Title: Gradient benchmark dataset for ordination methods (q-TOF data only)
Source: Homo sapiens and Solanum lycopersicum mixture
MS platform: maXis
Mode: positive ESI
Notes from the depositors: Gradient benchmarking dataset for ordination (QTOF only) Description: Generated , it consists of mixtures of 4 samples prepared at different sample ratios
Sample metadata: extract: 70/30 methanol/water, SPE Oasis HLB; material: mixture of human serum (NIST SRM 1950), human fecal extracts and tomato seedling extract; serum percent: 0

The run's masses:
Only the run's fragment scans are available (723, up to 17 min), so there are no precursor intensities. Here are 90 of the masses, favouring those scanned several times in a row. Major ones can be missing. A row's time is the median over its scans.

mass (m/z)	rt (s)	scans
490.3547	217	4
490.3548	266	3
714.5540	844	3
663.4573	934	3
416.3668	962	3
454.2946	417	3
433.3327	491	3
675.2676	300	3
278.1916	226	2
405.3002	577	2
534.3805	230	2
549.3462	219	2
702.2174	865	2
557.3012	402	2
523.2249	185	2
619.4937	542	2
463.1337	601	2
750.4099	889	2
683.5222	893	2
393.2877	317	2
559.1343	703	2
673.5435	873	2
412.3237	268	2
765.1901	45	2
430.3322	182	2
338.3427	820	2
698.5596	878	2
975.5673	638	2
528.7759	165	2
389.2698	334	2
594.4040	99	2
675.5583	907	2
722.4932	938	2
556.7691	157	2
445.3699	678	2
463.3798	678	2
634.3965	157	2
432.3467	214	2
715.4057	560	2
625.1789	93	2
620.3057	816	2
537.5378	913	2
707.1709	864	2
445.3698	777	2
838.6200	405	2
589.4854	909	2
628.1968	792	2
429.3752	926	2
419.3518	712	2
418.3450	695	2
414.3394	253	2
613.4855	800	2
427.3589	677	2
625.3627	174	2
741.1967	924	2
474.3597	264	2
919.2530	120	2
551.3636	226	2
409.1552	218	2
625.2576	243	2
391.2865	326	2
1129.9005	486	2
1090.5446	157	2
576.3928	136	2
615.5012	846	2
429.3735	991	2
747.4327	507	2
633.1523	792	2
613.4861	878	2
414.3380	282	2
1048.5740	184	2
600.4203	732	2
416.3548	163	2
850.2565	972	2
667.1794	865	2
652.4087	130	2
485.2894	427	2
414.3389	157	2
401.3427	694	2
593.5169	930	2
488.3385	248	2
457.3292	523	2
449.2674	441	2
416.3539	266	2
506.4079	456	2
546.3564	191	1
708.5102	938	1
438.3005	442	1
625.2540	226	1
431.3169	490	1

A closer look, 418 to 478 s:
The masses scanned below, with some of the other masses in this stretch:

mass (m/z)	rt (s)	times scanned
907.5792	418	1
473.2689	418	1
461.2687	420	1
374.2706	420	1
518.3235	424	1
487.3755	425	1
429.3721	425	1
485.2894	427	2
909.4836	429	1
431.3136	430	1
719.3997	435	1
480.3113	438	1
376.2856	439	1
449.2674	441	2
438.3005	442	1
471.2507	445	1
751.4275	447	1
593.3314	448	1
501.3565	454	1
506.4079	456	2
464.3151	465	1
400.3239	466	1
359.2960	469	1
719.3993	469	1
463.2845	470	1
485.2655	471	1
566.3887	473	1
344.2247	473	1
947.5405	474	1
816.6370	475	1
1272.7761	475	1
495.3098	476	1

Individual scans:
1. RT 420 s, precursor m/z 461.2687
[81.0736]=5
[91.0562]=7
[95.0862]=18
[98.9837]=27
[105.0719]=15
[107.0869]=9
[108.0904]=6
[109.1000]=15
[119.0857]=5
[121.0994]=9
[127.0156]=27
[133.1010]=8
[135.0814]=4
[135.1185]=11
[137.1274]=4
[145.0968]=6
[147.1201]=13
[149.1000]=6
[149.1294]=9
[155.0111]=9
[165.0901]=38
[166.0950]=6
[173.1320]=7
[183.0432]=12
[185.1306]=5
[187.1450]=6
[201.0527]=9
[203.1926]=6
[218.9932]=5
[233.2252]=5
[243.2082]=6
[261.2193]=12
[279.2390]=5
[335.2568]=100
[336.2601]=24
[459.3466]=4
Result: C23H42O7P+; most likely C23H41O7P as [M+H]+. No structure assigned. Confidence 0.81. Class: Glycerophospholipids.
Peaks:
95.0862 C7H11+
98.9837 H4O4P+
119.0857 C9H11+
127.0156 C2H8O4P+
133.1010 C10H13+
135.0814 C9H11O+
155.0111 C3H8O5P+
173.1320 C13H17+
201.0527 C5H14O6P+
335.2568 C21H35O3+ loss of C2H7O4P
Ranked candidates for C23H41O7P [M+H]+:
CCC=CCC=CCC=CCCCCCCCC(=O)OCC(O)COP(=O)(O)OCC (0.35)
other (0.65)

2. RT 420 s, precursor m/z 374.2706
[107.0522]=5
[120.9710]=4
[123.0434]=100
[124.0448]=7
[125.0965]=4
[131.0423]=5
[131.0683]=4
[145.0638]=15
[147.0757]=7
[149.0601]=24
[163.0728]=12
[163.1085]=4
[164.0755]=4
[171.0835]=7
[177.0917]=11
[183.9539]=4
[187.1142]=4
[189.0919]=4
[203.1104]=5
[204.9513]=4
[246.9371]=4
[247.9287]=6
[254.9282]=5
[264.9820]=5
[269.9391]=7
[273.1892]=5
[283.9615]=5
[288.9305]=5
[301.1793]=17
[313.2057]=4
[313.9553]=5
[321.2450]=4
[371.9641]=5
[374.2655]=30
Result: Best ion formula, uncertain: C23H36NO3+. This scan alone may not settle the call. Confidence 0.89.
Peaks:
123.0434 C7H7O2+
149.0601 C9H9O2+
177.0917 C11H13O2+ loss of C12H23NO
189.0919 C12H13O2+ loss of C11H23NO
301.1793 C19H25O3+ loss of C4H11N
374.2655 precursor

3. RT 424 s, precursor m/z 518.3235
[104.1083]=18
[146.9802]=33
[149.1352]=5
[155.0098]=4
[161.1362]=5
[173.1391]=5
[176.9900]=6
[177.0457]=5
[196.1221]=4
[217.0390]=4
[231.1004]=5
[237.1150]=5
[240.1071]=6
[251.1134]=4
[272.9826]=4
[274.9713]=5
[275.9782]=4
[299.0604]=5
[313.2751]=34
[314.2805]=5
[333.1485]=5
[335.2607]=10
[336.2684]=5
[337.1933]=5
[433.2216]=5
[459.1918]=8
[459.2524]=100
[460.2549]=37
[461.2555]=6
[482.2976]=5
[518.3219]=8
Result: The ion is C24H50NNaO7P+. This scan alone may not settle the call.

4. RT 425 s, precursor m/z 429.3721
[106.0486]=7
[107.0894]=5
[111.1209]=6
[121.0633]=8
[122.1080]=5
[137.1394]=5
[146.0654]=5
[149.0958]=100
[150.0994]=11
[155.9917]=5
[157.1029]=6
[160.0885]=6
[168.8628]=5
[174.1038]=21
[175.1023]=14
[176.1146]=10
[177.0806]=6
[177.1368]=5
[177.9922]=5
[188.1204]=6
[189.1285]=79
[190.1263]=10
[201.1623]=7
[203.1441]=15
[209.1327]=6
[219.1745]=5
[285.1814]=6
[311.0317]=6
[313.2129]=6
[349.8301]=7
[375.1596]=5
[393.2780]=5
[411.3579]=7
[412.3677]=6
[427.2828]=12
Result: Best ion formula, uncertain: C29H49O2+. This scan alone may not settle the call. Confidence 0.88.
Peaks:
149.0958 C10H13O+
174.1038 C12H14O+•
189.1285 C13H17O+
203.1441 C14H19O+
209.1327 C16H17+
219.1745 C15H23O+

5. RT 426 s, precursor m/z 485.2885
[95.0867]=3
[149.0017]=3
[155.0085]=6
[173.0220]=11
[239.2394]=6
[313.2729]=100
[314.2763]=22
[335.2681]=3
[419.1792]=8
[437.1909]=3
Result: Likely the lipid LPG 16:0 (C22H45O9P, [M+H]+). This ion alone may not settle the call. Confidence 0.76.
Peaks:
173.0220 C3H10O6P+
313.2729 C19H37O3+ loss of C3H9O6P

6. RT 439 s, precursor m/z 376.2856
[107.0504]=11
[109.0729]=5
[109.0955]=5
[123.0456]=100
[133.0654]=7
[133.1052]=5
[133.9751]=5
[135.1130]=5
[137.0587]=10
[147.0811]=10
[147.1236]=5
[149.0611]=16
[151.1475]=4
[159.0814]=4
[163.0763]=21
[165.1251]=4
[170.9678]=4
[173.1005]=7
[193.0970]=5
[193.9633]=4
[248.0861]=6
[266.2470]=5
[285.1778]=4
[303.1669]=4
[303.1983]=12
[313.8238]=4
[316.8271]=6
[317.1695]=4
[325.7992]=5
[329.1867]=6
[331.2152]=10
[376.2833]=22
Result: Best ion formula, uncertain: C23H38NO3+. This scan alone may not settle the call.

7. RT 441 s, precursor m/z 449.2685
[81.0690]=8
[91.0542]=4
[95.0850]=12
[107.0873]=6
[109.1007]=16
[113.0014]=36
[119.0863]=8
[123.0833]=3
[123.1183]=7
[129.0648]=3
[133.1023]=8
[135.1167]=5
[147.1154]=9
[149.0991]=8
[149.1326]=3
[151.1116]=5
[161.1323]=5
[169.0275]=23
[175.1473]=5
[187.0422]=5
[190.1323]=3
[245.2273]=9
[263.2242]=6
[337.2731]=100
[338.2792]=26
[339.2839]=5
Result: [M+H]+ of C22H41O7P; a weak lead is CCCCCC=CCC=CCCCCCCCC(=O)OCC(O)COP(=O)(O)OC or something close to it. This scan alone may not settle the call. Confidence 0.65.
Peaks:
81.0690 C6H9+
91.0542 C7H7+
95.0850 C7H11+
109.1007 C8H13+
119.0863 C9H11+
135.1167 C10H15+
151.1116 C10H15O+
161.1323 C12H17+
175.1473 C13H19+
245.2273 C18H29+
337.2731 C21H37O3+ loss of CH5O4P

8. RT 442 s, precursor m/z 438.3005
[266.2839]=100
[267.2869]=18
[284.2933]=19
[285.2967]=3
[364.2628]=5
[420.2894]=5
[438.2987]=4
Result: Tentatively the lipid LPE O-16:1 (C21H44NO6P, [M+H]+). This scan alone may not settle the call. Confidence 0.54.
Peaks:
266.2839 C18H36N+ loss of C3H9O6P
364.2628 C18H39NO4P+ loss of C3H6O2
420.2894 C21H43NO5P+ loss of H2O
438.2987 precursor

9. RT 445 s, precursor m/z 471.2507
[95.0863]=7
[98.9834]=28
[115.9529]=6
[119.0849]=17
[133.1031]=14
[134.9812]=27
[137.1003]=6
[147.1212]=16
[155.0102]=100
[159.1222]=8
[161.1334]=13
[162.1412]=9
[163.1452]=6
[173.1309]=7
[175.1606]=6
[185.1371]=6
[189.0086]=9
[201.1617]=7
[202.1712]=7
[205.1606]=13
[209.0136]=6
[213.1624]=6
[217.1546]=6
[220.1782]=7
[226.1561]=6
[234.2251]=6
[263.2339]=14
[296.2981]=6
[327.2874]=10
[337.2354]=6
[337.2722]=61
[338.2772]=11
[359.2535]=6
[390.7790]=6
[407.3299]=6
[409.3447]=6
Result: Elutes with scan 7, and together they fit one molecule, C22H41O7P, as [M+H]+ there and [M+Na]+ here. So this ion is probably C22H41NaO7P+.
Peaks:
95.0863 C7H11+
119.0849 C9H11+
134.9812 CH5NaO4P+
161.1334 C12H17+
263.2339 C16H32NaO+
337.2354 C18H34NaO4+ loss of C4H7O3P
337.2722 C19H38NaO3+ loss of C3H3O4P
Ranked candidates for C22H41O7P [M+Na]+:
CCCCCC=CCC=CCCCCCCCC(=O)OCC(O)COP(=O)(O)OC (0.40)
CCCCCC=CCC=CCCCCCCCC(=O)OC(CO)COP(=O)(O)OC (in silico) (0.04)
other (0.56)

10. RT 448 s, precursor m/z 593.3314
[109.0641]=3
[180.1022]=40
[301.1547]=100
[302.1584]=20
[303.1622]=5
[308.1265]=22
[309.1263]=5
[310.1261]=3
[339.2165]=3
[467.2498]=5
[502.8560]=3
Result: C33H45N4O6+; most likely C33H44N4O6 as [M+H]+. No structure assigned. Confidence 0.87. Class: Tetrapyrroles and derivatives.
Peaks:
180.1022 C10H14NO2+
301.1547 C17H21N2O3+

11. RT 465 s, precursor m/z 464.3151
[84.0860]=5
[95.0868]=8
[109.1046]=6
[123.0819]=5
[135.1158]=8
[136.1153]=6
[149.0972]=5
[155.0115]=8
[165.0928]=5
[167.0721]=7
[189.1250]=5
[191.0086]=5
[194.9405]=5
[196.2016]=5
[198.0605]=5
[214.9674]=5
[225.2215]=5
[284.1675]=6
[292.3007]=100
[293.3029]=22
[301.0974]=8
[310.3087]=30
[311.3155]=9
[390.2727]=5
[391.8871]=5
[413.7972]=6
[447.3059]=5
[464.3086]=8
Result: Likely the lipid LPE O-18:2 (C23H46NO6P, [M+H]+). This scan alone may not settle the call. Confidence 0.71.
Peaks:
149.0972 C10H13O+
155.0115 C3H8O5P+
225.2215 C15H29O+
292.3007 C20H38N+ loss of C3H9O6P
464.3086 precursor

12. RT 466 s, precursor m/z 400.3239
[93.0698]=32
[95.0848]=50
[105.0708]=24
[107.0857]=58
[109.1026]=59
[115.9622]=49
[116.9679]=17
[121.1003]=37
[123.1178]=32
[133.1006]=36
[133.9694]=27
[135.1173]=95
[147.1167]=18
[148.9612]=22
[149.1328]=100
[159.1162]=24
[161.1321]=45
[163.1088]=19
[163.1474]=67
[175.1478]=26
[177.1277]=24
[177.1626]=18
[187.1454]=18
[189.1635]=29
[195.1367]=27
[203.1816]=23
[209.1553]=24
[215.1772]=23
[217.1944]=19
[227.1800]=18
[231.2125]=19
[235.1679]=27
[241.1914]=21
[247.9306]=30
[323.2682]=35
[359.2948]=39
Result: The ion is C26H42NO2+. Confidence 0.92. Class: Steroids and steroid derivatives. This scan alone may not settle the call.
Peaks:
93.0698 C7H9+
95.0848 C7H11+
105.0708 C8H9+
107.0857 C8H11+
123.1178 C9H15+
133.1006 C10H13+
135.1173 C10H15+
147.1167 C11H15+
149.1328 C11H17+
159.1162 C12H15+
161.1321 C12H17+
163.1474 C12H19+
175.1478 C13H19+
177.1277 C12H17O+
189.1635 C14H21+
217.1944 C16H25+ loss of C10H17NO2
227.1800 C17H23+ loss of C9H19NO2
359.2948 C24H39O2+ loss of C2H3N

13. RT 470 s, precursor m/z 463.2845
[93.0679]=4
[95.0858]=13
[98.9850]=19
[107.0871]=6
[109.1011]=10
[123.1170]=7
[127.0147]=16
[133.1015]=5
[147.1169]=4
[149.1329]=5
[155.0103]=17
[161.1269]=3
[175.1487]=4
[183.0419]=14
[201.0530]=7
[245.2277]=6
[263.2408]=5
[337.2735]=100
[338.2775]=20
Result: [M+H]+ of C23H43O7P; a weak lead is CCCCCC=CCC=CCCCCCCCC(=O)OCC(O)COP(=O)(O)OCC or something close to it. Confidence 0.52.
Peaks:
95.0858 C7H11+
98.9850 H4O4P+
109.1011 C8H13+
123.1170 C9H15+
127.0147 C2H8O4P+
133.1015 C10H13+
147.1169 C11H15+
149.1329 C11H17+
155.0103 C3H8O5P+
183.0419 C5H12O5P+
201.0530 C5H14O6P+
245.2277 C18H29+
337.2735 C21H37O3+ loss of C2H7O4P
Ranked candidates for C23H43O7P [M+H]+:
CCCCCC=CCC=CCCCCCCCC(=O)OCC(O)COP(=O)(O)OCC (0.23)
CCCCCC=CCC=CCCCCCCCC(=O)OC(CO)COP(=O)(O)OCC (in silico) (0.05)
other (0.72)

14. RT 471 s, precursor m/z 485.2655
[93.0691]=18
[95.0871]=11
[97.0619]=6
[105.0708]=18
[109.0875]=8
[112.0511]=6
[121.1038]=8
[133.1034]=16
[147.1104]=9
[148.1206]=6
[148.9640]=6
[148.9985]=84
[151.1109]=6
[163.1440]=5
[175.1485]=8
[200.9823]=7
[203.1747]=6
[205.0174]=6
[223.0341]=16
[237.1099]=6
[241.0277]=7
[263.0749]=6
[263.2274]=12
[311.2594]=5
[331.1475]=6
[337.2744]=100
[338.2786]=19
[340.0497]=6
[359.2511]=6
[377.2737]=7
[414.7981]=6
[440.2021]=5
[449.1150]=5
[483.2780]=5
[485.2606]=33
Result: Appears at about the same time as scan 13, and together they fit one molecule, C23H43O7P, as [M+H]+ there and [M+Na]+ here. [M+Na]+ of C23H43O7P; probably CCCCCC=CCC=CCCCCCCCC(=O)OCC(O)COP(=O)(O)OCC or a near isomer. Confidence 0.70. Class: Glycerophospholipids.
Peaks:
93.0691 C7H9+
97.0619 C4H10NaO+
105.0708 C8H9+
148.9640 C3H2O5P+
148.9985 C2H7NaO4P+
175.1485 C13H19+
223.0341 C5H13NaO6P+
237.1099 C11H18NaO4+
311.2594 C19H35O3+ loss of C4H8NaO4P
337.2744 C21H37O3+ loss of C2H6NaO4P
485.2606 precursor

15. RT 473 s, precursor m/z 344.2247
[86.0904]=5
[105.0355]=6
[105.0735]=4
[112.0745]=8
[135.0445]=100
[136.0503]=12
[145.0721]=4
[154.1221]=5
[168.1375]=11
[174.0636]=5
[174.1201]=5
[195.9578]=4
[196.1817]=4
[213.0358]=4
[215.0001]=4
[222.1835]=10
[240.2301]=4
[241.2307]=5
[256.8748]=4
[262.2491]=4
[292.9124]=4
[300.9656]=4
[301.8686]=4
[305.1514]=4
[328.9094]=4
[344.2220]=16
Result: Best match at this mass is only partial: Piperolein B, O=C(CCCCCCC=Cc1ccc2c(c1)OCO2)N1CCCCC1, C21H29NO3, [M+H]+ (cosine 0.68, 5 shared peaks). Formula: undetermined.

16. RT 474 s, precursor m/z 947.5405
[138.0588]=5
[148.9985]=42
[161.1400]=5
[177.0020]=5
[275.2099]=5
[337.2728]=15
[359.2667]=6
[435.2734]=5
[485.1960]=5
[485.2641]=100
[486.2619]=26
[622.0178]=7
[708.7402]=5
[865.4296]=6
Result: Appears at about the same time as scan 14, and the two masses fit one molecule, C23H43O7P, as [M+Na]+ there and [2M+Na]+ here. So this ion is probably C46H86NaO14P2+.
Peaks:
148.9985 C2H7NaO4P+
485.2641 C23H43NaO7P+

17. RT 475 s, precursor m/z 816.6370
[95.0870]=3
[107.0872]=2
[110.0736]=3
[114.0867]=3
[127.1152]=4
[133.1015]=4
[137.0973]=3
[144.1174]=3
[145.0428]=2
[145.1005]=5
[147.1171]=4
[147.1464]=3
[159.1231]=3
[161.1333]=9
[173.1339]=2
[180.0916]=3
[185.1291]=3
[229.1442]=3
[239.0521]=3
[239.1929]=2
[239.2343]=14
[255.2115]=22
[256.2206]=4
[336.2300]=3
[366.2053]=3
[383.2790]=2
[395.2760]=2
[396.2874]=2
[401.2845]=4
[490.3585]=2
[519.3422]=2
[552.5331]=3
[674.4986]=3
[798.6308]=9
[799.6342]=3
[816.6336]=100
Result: Best ion formula, uncertain: C49H86NO8+. Confidence 0.53.
Peaks:
133.1015 C10H13+
145.1005 C11H13+
147.1171 C11H15+
161.1333 C12H17+
229.1442 C12H21O4+
255.2115 C19H27+
336.2300 C20H32O4+•
366.2053 C23H28NO3+
383.2790 C22H39O5+
396.2874 C23H40O5+•
401.2845 C29H37O+
552.5331 C35H70NO3+
674.4986 C40H68NO7+ loss of C9H18O
816.6336 precursor
Ranked candidates for C49H82O8 [M+NH4]+:
CCCCCCCCCCCCCCCC(=O)OCC1(O)CC2C3=CCC4C5(C)CCC(OC(C)=O)C(C)(C)C5CCC4(C)C3(C)CCC2(C)C(OC(C)=O)C1O (0.05)
CCCCCCCCCCCCCCCOC(=O)CC1(O)CC2C3=CCC4C5(C)CCC(OC(C)=O)C(C)(C)C5CCC4(C)C3(C)CCC2(C)C(OC(C)=O)C1O (0.04)
other (0.91)

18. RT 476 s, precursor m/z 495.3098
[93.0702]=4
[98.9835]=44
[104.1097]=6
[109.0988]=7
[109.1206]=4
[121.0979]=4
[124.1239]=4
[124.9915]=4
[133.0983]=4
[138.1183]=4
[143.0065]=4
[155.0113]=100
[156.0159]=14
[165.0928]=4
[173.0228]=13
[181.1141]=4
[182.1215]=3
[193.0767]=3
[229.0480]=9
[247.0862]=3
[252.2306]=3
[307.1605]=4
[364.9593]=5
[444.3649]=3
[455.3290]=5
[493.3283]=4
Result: C24H48O8P+; most likely C24H47O8P as [M+H]+. No structure assigned. Confidence 0.93. Class: Glycerophospholipids. This scan alone may not settle the call.
Peaks:
98.9835 H4O4P+
155.0113 C3H8O5P+
229.0480 C6H14O7P+

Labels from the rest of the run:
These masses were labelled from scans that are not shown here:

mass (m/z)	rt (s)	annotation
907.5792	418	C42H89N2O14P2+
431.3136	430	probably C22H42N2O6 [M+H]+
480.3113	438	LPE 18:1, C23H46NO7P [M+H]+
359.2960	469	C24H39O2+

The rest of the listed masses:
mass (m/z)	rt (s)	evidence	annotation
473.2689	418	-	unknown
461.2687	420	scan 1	probably C23H41O7P [M+H]+
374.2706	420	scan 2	tentatively C23H36NO3+
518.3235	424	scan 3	probably C24H50NNaO7P+
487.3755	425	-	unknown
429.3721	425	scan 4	tentatively C29H49O2+
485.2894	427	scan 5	likely LPG 16:0, C22H45O9P [M+H]+
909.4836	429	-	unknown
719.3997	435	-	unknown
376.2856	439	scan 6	tentatively C23H38NO3+
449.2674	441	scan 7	tentatively CCCCCC=CCC=CCCCCCCCC(=O)OCC(O)COP(=O)(O)OC or an isomer, C22H41O7P [M+H]+
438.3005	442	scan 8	tentatively LPE O-16:1, C21H44NO6P [M+H]+
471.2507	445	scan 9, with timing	probably [M+Na]+ of the molecule that gives 449.2674 (tentatively CCCCCC=CCC=CCCCCCCCC(=O)OCC(O)COP(=O)(O)OC or an isomer)
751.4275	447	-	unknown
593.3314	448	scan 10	probably C33H44N4O6 [M+H]+
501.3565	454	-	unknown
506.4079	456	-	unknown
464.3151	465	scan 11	likely LPE O-18:2, C23H46NO6P [M+H]+
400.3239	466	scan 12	probably C26H42NO2+
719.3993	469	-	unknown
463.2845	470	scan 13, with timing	probably [M+H]+ of the molecule that gives 485.2655 (likely CCCCCC=CCC=CCCCCCCCC(=O)OCC(O)COP(=O)(O)OCC or an isomer)
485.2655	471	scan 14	likely CCCCCC=CCC=CCCCCCCCC(=O)OCC(O)COP(=O)(O)OCC or an isomer, C23H43O7P [M+Na]+
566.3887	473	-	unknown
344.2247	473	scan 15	unknown
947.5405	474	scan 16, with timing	probably [2M+Na]+ of the molecule that gives 485.2655 (likely CCCCCC=CCC=CCCCCCCCC(=O)OCC(O)COP(=O)(O)OCC or an isomer)
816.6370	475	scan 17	tentatively C49H86NO8+
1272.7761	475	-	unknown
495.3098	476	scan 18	probably C24H47O8P [M+H]+

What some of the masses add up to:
- At 441 s, 2 masses probably come from one molecule, tentatively CCCCCC=CCC=CCCCCCCCC(=O)OCC(O)COP(=O)(O)OC or an isomer (C22H41O7P): 449.2674 [M+H]+ and 471.2507 [M+Na]+.
- At 471 s, 3 masses probably come from one molecule, likely CCCCCC=CCC=CCCCCCCCC(=O)OCC(O)COP(=O)(O)OCC or an isomer (C23H43O7P): 485.2655 [M+Na]+, 463.2845 [M+H]+ and 947.5405 [2M+Na]+.